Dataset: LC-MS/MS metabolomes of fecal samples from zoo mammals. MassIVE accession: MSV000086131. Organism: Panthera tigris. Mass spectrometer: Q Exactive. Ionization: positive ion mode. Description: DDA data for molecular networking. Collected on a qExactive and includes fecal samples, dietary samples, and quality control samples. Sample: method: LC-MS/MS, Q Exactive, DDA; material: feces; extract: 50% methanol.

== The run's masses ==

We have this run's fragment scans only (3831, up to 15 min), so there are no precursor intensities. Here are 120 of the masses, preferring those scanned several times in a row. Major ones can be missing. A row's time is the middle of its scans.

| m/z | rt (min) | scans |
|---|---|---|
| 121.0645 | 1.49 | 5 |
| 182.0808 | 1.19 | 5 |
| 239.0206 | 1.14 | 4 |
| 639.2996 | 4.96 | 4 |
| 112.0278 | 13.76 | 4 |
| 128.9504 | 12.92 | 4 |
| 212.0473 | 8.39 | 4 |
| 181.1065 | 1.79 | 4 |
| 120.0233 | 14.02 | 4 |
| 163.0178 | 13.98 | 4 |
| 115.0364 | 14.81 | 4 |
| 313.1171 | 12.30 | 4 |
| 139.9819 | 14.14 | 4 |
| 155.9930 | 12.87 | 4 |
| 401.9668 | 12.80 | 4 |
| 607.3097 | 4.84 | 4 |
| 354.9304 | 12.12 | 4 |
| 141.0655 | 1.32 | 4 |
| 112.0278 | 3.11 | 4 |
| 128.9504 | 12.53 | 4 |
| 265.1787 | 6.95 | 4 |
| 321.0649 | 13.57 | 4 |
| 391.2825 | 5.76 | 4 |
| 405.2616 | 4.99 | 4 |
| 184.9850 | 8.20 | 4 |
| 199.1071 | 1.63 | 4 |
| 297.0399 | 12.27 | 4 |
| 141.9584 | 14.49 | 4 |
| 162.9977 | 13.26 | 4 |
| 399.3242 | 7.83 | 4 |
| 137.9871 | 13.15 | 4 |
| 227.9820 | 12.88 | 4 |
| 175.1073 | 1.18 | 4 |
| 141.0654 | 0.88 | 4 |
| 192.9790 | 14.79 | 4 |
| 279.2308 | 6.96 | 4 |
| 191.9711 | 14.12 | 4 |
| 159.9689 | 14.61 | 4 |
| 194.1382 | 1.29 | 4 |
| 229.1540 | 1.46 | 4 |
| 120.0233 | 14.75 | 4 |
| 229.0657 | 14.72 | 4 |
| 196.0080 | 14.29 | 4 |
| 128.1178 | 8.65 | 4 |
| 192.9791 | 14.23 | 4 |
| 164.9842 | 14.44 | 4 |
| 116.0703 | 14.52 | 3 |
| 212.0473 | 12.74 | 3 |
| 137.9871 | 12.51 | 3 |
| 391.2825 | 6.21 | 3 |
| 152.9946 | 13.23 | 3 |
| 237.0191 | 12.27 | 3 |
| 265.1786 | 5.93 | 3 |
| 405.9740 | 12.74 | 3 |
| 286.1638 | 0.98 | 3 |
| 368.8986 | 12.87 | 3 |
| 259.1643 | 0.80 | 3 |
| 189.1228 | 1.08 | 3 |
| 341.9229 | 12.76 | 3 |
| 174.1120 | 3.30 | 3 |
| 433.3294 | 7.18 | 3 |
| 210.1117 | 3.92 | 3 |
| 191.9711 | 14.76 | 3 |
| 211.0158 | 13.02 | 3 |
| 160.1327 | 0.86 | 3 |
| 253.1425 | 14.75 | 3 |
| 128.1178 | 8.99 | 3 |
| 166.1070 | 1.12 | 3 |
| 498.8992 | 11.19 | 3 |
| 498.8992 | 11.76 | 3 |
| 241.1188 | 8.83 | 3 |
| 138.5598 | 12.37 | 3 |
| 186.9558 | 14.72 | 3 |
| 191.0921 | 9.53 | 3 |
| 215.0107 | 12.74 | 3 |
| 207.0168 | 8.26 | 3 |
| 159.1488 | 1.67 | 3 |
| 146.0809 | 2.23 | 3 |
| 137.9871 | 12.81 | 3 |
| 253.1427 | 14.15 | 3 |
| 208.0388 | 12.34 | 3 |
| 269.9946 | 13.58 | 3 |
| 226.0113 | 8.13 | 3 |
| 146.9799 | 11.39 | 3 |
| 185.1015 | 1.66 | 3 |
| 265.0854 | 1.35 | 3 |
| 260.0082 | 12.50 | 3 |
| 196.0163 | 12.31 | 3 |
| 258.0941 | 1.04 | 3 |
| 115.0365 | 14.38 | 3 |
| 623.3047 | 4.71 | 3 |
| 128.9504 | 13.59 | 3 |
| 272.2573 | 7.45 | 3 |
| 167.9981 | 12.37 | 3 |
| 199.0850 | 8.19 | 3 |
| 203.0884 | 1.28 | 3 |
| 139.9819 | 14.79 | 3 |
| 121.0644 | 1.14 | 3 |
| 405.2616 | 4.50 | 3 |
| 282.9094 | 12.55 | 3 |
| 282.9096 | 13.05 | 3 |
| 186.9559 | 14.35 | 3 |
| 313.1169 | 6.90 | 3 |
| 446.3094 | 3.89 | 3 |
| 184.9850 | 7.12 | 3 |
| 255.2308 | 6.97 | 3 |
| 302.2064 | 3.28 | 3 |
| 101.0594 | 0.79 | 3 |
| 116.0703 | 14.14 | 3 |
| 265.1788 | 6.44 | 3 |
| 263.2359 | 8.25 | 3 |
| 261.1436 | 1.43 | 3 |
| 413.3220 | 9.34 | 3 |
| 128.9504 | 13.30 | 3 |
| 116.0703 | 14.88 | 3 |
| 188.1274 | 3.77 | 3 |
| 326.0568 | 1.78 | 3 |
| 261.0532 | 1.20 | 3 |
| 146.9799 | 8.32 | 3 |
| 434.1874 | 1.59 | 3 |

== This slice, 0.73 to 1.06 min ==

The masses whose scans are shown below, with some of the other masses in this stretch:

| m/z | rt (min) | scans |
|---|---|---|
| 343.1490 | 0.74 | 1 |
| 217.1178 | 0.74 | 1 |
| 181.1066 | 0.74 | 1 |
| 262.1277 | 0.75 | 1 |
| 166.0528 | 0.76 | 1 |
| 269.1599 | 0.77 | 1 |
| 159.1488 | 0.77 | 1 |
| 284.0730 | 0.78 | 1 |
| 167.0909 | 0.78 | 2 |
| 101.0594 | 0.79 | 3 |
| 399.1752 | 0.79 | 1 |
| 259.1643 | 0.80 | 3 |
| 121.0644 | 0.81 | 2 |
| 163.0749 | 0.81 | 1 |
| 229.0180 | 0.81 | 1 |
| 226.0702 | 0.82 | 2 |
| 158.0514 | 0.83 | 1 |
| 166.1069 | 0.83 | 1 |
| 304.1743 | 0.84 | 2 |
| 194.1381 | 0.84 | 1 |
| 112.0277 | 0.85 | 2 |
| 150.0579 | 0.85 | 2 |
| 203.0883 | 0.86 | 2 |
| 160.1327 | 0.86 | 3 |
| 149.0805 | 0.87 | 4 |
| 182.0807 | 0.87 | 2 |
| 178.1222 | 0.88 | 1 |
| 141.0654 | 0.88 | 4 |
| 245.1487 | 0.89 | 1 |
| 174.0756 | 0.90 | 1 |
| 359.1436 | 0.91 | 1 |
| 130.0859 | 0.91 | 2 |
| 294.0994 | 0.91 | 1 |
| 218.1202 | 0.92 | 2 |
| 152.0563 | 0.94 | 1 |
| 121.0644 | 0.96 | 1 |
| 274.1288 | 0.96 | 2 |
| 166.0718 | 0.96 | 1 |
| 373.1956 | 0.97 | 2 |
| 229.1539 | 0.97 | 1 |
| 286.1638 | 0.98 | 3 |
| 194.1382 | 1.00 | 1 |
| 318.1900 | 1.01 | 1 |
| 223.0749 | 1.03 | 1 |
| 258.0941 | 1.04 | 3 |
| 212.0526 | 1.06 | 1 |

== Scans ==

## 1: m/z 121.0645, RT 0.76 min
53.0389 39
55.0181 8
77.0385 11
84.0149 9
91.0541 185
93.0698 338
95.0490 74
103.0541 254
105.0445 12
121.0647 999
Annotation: Composition C8H9O+; not identified further. Possibly formed in the source. (p = 1.00).
Fragment ions: 121.0647 = precursor; 103.0541 = C8H7+ loss of H2O; 95.0490 = C6H7O+ loss of C2H2; 93.0698 = C7H9+ loss of CO; 91.0541 = C7H7+ loss of CH2O; 53.0389 = C4H5+ loss of C4H4O

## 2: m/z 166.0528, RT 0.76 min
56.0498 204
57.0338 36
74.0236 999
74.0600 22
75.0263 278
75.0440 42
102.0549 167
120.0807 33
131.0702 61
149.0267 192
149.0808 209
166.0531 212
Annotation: [M+H]+ of Methionine sulfoxide (C5H11NO3S); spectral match. CS(=O)CCC(N)C(=O)O. Compound class: Carboxylic acids and derivatives.
Fragment ions: 166.0531 = precursor; 149.0267 = C5H9O3S+ loss of NH3; 102.0549 = C4H8NO2+ loss of CH4OS; 74.0600 = C3H8NO+ loss of C2H4O2S; 74.0236 = C2H4NO2+ loss of C3H8OS; 56.0498 = C3H6N+

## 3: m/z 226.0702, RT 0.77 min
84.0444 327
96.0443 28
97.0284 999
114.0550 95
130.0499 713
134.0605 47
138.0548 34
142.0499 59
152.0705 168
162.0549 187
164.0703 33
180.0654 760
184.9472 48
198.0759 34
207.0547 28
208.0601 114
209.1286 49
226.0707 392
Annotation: Composition C10H12NO5+; not identified further. (p = 1.00). Likely class: Carboxylic acids and derivatives.
Fragment ions: 226.0707 = precursor; 208.0601 = C10H10NO4+ loss of H2O; 180.0654 = C9H10NO3+ loss of CH2O2; 162.0549 = C9H8NO2+ loss of CH2O2 + H2O; 152.0705 = C8H10NO2+ loss of C2H2O3; 142.0499 = C6H8NO3+ loss of C4H4O2; 134.0605 = C8H8NO+ loss of C2H4O4; 130.0499 = C5H8NO3+ loss of C5H4O2; 114.0550 = C5H8NO2+; 97.0284 = C5H5O2+; 84.0444 = C4H6NO+

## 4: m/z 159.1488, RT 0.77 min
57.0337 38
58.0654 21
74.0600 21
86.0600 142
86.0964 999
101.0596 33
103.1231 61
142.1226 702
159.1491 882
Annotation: C3:0 Cadaverine, C8H18N2O, [M+H]+, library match (level 2). SMILES CCC(=O)NCCCCCN.
Fragment ions: 159.1491 = precursor; 142.1226 = C8H16NO+ loss of NH3; 103.1231 = C5H15N2+ loss of C3H4O; 86.0964 = C5H12N+ loss of C3H7NO; 86.0600 = C4H8NO+ loss of C4H11N; 74.0600 = C3H8NO+ loss of C5H11N; 57.0337 = C3H5O+

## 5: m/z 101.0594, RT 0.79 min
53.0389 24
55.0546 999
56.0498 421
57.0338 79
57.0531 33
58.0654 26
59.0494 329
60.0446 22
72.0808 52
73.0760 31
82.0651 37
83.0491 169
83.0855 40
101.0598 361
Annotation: C5H9O2+; most likely C5H8O2 as [M+H]+. No structure assigned. (p = 0.98).
Fragment ions: 101.0598 = precursor; 83.0491 = C5H7O+ loss of H2O; 59.0494 = C3H7O+ loss of C2H2O; 57.0338 = C3H5O+ loss of C2H4O; 55.0546 = C4H7+ loss of CH2O2
Candidates for C5H8O2 [M+H]+, with the chance of each: 5-valerolactone, O=C1CCCCO1 (0.49); 4-pentenoic acid, C=CCCC(=O)O (0.05); Gamma-Valerolactone, CC1CCC(=O)O1 (0.05); Glutaraldehyde, O=CCCCC=O (0.03); something else (0.38)

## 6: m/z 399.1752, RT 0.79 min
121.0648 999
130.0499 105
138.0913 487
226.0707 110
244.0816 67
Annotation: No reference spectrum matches. Candidate ion formulas, none certain: C18H27N2O8+, score 0.45. By mass alone: 138.0913 C8H12NO+, 130.0499 C5H8NO3+, 121.0648 C8H9O+.

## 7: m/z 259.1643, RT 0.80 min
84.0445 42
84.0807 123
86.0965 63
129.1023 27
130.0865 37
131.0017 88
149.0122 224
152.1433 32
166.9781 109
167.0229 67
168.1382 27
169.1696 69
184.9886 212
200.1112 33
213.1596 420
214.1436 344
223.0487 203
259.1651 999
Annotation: C12H23N2O4+; most likely C12H22N2O4 as [M+H]+. No structure assigned. (p = 0.90). Likely class: Carboxylic acids and derivatives.
Fragment ions: 259.1651 = precursor; 214.1436 = C11H20NO3+ loss of CH3NO; 213.1596 = C11H21N2O2+ loss of CH2O2; 169.1696 = C10H21N2+ loss of C2H2O4; 168.1382 = C10H18NO+ loss of C2H5NO3; 152.1433 = C10H18N+; 130.0865 = C6H12NO2+; 129.1023 = C6H13N2O+; 86.0965 = C5H12N+; 84.0807 = C5H10N+; 84.0445 = C4H6NO+

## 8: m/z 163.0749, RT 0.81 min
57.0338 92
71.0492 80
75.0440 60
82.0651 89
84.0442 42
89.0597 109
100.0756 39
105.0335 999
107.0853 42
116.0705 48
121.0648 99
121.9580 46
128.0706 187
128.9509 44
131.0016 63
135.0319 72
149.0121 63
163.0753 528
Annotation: Best ion formula, uncertain: C10H11O2+. (p = 0.87).
Fragment ions: 163.0753 = precursor; 121.0648 = C8H9O+ loss of C2H2O; 107.0853 = C8H11+ loss of C2O2; 105.0335 = C7H5O+ loss of C3H6O; 75.0440 = C3H7O2+ loss of C7H4; 71.0492 = C4H7O+ loss of C6H4O; 57.0338 = C3H5O+
Candidates for C10H10O2 [M+H]+, with the chance of each: Benzoylacetone, CC(=O)CC(=O)c1ccccc1 (0.27); Allyl benzoate, C=CCOC(=O)c1ccccc1 (0.14); 5-ethoxy-2-benzofuran, CCOc1ccc2cocc2c1 (0.12); something else (0.47)

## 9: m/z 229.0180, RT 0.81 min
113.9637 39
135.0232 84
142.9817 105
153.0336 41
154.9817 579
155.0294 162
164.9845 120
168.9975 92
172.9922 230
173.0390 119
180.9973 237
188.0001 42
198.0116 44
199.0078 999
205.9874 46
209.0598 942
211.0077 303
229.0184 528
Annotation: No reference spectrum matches. No formula scored well. Losses from the precursor: H2O to 211.0077, CH2O to 199.0078.

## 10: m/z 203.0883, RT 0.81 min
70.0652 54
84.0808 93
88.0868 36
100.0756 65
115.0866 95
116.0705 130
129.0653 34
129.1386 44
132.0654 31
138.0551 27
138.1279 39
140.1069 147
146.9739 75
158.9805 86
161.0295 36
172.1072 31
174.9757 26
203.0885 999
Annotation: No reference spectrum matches. No formula scored well. By mass alone: 132.0654 C5H10NO3+, 129.0653 C5H9N2O2+, 100.0756 C5H10NO+, 88.0868 C3H10N3+.

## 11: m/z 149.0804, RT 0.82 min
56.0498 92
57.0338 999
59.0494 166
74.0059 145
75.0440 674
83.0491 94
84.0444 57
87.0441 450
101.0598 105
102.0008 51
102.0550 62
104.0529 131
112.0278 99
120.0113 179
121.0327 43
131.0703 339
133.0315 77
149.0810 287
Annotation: Composition C6H13O4+; not identified further. (p = 1.00).
Fragment ions: 149.0810 = precursor; 131.0703 = C6H11O3+ loss of H2O; 101.0598 = C5H9O2+ loss of CH4O2; 87.0441 = C4H7O2+ loss of C2H6O2; 83.0491 = C5H7O+; 75.0440 = C3H7O2+ loss of C3H6O2; 59.0494 = C3H7O+ loss of C3H6O3; 57.0338 = C3H5O+ loss of C3H8O3

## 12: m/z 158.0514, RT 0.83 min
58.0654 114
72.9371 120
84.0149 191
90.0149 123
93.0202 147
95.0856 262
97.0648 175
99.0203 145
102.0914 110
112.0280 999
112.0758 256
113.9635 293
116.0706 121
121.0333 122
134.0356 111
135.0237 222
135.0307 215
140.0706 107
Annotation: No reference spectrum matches. No formula scored well. By mass alone: 112.0758 C6H10NO+, 97.0648 C6H9O+, 95.0856 C7H11+.

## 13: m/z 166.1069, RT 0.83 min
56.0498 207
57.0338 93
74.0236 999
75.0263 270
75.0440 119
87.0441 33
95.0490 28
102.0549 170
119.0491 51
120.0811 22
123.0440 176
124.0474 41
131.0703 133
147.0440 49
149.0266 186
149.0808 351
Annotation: Composition C6H16NO4+; not identified further. (p = 0.92).
Fragment ions: 149.0808 = C6H13O4+ loss of NH3; 131.0703 = C6H11O3+ loss of H2O + NH3; 75.0440 = C3H7O2+ loss of C3H9NO2; 57.0338 = C3H5O+

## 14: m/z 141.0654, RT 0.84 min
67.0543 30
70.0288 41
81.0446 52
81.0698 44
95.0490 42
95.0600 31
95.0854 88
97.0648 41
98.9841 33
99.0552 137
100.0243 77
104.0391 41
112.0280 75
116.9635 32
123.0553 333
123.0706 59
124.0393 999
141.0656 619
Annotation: Composition C6H9N2O2+; not identified further. (p = 1.00).
Fragment ions: 141.0656 = precursor; 124.0393 = C6H6NO2+ loss of NH3; 123.0553 = C6H7N2O+ loss of H2O; 99.0552 = C4H7N2O+ loss of C2H2O; 81.0446 = C4H5N2+ loss of C2H4O2; 70.0288 = C3H4NO+ loss of C3H5NO
Candidates for C6H8N2O2 [M+H]+, with the chance of each: imidazole propionate, O=C(O)CCc1c[nH]cn1 (0.08); 3-(1-hydroxyethylidene)-4-iminopyrrolidin-2-one, CC(O)=C1C(=N)CNC1=O (0.03); 1-(2-aminoethyl)pyrrole-2,5-dione, NCCN1C(=O)C=CC1=O (0.03); something else (0.86)

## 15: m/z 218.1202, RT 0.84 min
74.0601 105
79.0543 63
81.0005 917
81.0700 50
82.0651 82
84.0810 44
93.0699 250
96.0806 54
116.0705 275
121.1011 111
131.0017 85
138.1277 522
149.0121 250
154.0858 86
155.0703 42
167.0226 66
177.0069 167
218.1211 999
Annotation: C10H20NO2S+; most likely C10H19NO2S as [M+H]+. No structure assigned. (p = 0.92). Likely class: Sulfonyls.
Fragment ions: 218.1211 = precursor; 154.0858 = C8H12NO2+; 138.1277 = C9H16N+ loss of CH4O2S; 121.1011 = C9H13+; 116.0705 = C5H10NO2+; 96.0806 = C6H10N+; 93.0699 = C7H9+; 84.0810 = C5H10N+; 82.0651 = C5H8N+; 81.0700 = C6H9+; 81.0005 = CH5O2S+; 79.0543 = C6H7+; 74.0601 = C3H8NO+
Candidates for C10H19NO2S [M+H]+, with the chance of each: 9-methylsulfonylnonanenitrile, CS(=O)(=O)CCCCCCCCC#N (0.46); something else (0.54)

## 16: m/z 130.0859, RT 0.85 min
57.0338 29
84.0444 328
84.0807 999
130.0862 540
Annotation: Tentatively Pipecolic acid, O=C(O)C1CCCCN1 (C6H11NO2, [M+H]+). (p = 0.70). Likely class: Carboxylic acids and derivatives.
Fragment ions: 130.0862 = precursor; 84.0807 = C5H10N+ loss of CH2O2; 84.0444 = C4H6NO+ loss of C2H6O
Candidates for C6H11NO2 [M+H]+, with the chance of each: Pipecolic acid, O=C(O)C1CCCCN1 (0.70); something else (0.30)

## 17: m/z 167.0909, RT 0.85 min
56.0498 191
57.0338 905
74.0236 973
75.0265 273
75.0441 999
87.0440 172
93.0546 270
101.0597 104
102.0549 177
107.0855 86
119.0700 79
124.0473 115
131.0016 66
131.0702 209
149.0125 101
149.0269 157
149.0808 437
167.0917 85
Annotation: [M+H]+ of C6H14O5, probably Diglycerol, OCC(O)COCC(O)CO. (p = 0.73). Likely class: Glycerolipids.
Fragment ions: 167.0917 = precursor; 149.0808 = C6H13O4+ loss of H2O; 131.0702 = C6H11O3+ loss of 2 H2O; 119.0700 = C5H11O3+ loss of CH4O2; 101.0597 = C5H9O2+; 93.0546 = C3H9O3+ loss of C3H6O2; 87.0440 = C4H7O2+; 75.0441 = C3H7O2+ loss of C3H8O3; 57.0338 = C3H5O+
Candidates for C6H14O5 [M+H]+, with the chance of each: Diglycerol, OCC(O)COCC(O)CO (0.73); something else (0.27)

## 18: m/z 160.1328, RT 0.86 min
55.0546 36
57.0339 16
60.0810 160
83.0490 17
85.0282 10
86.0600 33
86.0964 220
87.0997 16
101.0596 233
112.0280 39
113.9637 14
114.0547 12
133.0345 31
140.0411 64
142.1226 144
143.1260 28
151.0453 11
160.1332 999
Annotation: Composition C8H18NO2+; not identified further. (p = 1.00).
Fragment ions: 160.1332 = precursor; 142.1226 = C8H16NO+ loss of H2O; 101.0596 = C5H9O2+ loss of C3H9N; 86.0964 = C5H12N+ loss of C3H6O2; 86.0600 = C4H8NO+ loss of C4H10O; 85.0282 = C4H5O2+; 83.0490 = C5H7O+; 60.0810 = C3H10N+; 57.0339 = C3H5O+; 55.0546 = C4H7+

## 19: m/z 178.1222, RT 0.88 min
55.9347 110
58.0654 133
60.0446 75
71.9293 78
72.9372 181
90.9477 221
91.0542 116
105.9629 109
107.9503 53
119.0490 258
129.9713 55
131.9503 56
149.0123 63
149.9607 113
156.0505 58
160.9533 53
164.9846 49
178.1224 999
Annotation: Best ion formula, uncertain: C11H16NO+.

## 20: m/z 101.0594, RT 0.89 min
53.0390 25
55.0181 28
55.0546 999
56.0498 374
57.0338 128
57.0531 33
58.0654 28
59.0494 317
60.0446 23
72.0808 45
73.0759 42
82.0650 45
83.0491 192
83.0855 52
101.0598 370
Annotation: C5H9O2+; most likely C5H8O2 as [M+H]+. No structure assigned. (p = 0.96).
Fragment ions: 101.0598 = precursor; 83.0491 = C5H7O+ loss of H2O; 59.0494 = C3H7O+ loss of C2H2O; 57.0338 = C3H5O+ loss of C2H4O; 55.0546 = C4H7+ loss of CH2O2
Candidates for C5H8O2 [M+H]+, with the chance of each: 5-valerolactone, O=C1CCCCO1 (0.24); 4-pentenoic acid, C=CCCC(=O)O (0.05); Gamma-Valerolactone, CC1CCC(=O)O1 (0.05); Glutaraldehyde, O=CCCCC=O (0.03); something else (0.63)

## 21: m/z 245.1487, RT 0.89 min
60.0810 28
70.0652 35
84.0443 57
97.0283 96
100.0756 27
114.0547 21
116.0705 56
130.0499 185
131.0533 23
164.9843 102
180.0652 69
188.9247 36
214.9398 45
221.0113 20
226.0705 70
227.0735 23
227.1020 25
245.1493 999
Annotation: Best ion formula, uncertain: C11H21N2O4+. Another ion of the same compound would help confirm this. (p = 0.86).
Fragment ions: 245.1493 = precursor; 130.0499 = C5H8NO3+; 116.0705 = C5H10NO2+; 114.0547 = C5H8NO2+; 100.0756 = C5H10NO+; 97.0283 = C5H5O2+; 84.0443 = C4H6NO+; 70.0652 = C4H8N+; 60.0810 = C3H10N+

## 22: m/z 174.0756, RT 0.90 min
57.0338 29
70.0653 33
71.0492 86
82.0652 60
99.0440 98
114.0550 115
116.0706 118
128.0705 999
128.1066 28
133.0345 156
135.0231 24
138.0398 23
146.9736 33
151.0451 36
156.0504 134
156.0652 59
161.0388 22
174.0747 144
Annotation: C7H12NO4+; most likely C7H11NO4 as [M+H]+. No structure assigned. (p = 0.89). Likely class: Carboxylic acids and derivatives.
Fragment ions: 174.0747 = precursor; 156.0652 = C7H10NO3+ loss of H2O; 128.0705 = C6H10NO2+ loss of CH2O2; 116.0706 = C5H10NO2+ loss of C2H2O2; 114.0550 = C5H8NO2+ loss of C2H4O2; 99.0440 = C5H7O2+ loss of C2H5NO2; 82.0652 = C5H8N+ loss of C2H4O4; 71.0492 = C4H7O+
Candidates for C7H11NO4 [M+H]+, with the chance of each: 2,6-Piperidinedicarboxylic acid, O=C(O)C1CCCC(C(=O)O)N1 (0.13); something else (0.87)

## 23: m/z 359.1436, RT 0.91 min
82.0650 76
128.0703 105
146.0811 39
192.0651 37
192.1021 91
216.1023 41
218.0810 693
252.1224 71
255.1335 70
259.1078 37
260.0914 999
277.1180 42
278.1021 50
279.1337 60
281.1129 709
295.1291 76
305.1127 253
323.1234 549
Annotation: C15H23N2O8+; most likely C15H22N2O8 as [M+H]+. No structure assigned. (p = 0.95). Likely class: Carboxylic acids and derivatives.
Fragment ions: 323.1234 = C15H19N2O6+ loss of 2 H2O; 305.1127 = C15H17N2O5+ loss of 3 H2O; 295.1291 = C14H19N2O5+ loss of CH2O2 + H2O; 281.1129 = C13H17N2O5+ loss of C2H6O3; 279.1337 = C14H19N2O4+ loss of CH4O4; 278.1021 = C14H16NO5+; 277.1180 = C14H17N2O4+; 260.0914 = C14H14NO4+; 255.1335 = C12H19N2O4+; 252.1224 = C13H18NO4+; 218.0810 = C12H12NO3+; 216.1023 = C13H14NO2+; 192.1021 = C11H14NO2+; 128.0703 = C6H10NO2+; 82.0650 = C5H8N+

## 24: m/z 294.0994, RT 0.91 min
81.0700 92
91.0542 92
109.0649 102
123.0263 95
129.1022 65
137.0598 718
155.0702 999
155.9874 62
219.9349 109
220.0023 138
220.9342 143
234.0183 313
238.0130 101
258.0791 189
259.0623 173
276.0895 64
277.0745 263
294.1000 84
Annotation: Best ion formula, uncertain: C11H20NO6S+. (p = 0.88).
Fragment ions: 294.1000 = precursor; 277.0745 = C11H17O6S+ loss of NH3; 276.0895 = C11H18NO5S+ loss of H2O; 258.0791 = C11H16NO4S+ loss of 2 H2O; 234.0183 = C8H10O6S+•; 155.0702 = C8H11O3+; 137.0598 = C8H9O2+; 123.0263 = C7H7S+; 109.0649 = C7H9O+; 91.0542 = C7H7+; 81.0700 = C6H9+

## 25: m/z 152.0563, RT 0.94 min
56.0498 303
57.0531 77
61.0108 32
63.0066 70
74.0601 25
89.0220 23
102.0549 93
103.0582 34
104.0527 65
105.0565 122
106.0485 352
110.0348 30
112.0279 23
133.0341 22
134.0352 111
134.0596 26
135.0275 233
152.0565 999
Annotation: Composition C5H6N5O+; not identified further.

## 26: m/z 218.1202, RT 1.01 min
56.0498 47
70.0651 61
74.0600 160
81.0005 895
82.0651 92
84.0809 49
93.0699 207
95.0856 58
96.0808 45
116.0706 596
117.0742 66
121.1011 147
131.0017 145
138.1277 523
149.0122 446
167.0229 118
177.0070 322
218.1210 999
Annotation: C10H20NO2S+; most likely C10H19NO2S as [M+H]+. No structure assigned. (p = 0.91). Likely class: Sulfonyls.
Fragment ions: 218.1210 = precursor; 138.1277 = C9H16N+ loss of CH4O2S; 121.1011 = C9H13+; 116.0706 = C5H10NO2+; 96.0808 = C6H10N+; 95.0856 = C7H11+; 93.0699 = C7H9+; 84.0809 = C5H10N+; 82.0651 = C5H8N+; 81.0005 = CH5O2S+; 74.0600 = C3H8NO+; 70.0651 = C4H8N+; 56.0498 = C3H6N+
Candidates for C10H19NO2S [M+H]+, with the chance of each: 9-methylsulfonylnonanenitrile, CS(=O)(=O)CCCCCCCCC#N (0.46); something else (0.54)

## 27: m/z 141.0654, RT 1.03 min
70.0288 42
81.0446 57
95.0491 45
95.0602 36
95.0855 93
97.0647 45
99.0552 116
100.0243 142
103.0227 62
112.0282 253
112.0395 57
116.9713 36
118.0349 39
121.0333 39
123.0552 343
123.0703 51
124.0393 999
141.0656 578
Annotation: Composition C6H9N2O2+; not identified further. (p = 1.00).
Fragment ions: 141.0656 = precursor; 124.0393 = C6H6NO2+ loss of NH3; 123.0552 = C6H7N2O+ loss of H2O; 112.0395 = C5H6NO2+ loss of CH3N; 99.0552 = C4H7N2O+ loss of C2H2O; 81.0446 = C4H5N2+ loss of C2H4O2; 70.0288 = C3H4NO+ loss of C3H5NO

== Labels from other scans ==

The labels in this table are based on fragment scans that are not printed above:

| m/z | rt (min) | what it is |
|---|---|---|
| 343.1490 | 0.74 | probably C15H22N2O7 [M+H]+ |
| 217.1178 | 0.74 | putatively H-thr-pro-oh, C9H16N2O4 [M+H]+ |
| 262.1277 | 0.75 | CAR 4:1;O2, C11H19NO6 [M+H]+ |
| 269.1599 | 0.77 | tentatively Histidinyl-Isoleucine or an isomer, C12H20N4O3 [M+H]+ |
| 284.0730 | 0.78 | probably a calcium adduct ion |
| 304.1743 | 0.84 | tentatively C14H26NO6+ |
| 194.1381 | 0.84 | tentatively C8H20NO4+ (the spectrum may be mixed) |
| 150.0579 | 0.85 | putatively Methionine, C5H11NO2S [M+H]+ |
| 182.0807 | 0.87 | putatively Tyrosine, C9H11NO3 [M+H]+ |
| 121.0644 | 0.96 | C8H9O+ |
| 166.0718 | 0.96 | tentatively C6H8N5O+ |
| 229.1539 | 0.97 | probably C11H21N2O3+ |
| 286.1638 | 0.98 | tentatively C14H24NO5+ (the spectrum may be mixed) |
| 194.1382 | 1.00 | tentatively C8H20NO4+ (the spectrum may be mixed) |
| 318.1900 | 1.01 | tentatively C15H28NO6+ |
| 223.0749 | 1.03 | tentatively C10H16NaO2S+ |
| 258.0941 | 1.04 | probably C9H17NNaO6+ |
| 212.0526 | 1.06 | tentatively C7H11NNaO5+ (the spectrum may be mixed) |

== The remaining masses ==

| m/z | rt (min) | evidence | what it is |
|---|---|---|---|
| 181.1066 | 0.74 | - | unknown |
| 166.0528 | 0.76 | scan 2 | putatively Methionine sulfoxide, C5H11NO3S [M+H]+ |
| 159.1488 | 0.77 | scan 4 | putatively C3:0 Cadaverine, C8H18N2O [M+H]+ |
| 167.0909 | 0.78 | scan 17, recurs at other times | likely Diglycerol, C6H14O5 [M+H]+ (perhaps background, or a peak's tail) |
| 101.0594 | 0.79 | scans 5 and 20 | probably C5H8O2 [M+H]+ |
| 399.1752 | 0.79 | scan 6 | unknown |
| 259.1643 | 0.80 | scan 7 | probably C12H22N2O4 [M+H]+ |
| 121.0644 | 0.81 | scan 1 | C8H9O+ |
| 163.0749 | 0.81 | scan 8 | tentatively C10H11O2+ |
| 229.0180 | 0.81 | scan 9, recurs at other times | unknown (perhaps background, or a peak's tail) |
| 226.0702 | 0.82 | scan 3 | C10H12NO5+ |
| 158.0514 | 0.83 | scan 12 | unknown |
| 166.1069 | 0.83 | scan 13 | C6H16NO4+ |
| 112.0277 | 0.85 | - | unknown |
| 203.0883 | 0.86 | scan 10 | unknown |
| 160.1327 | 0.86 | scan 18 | C8H18NO2+ |
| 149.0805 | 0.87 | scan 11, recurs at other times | C6H13O4+ (perhaps background, or a peak's tail) |
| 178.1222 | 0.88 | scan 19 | tentatively C11H16NO+ |
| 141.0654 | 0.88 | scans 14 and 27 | C6H9N2O2+ |
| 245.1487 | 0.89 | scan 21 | tentatively C11H21N2O4+ |
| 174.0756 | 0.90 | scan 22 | probably C7H11NO4 [M+H]+ |
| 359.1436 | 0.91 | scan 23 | probably C15H22N2O8 [M+H]+ |
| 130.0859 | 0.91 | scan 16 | tentatively Pipecolic acid, C6H11NO2 [M+H]+ |
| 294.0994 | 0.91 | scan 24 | tentatively C11H20NO6S+ |
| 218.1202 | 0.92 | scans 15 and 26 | probably C10H19NO2S [M+H]+ |
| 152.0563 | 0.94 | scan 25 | probably C5H6N5O+ |
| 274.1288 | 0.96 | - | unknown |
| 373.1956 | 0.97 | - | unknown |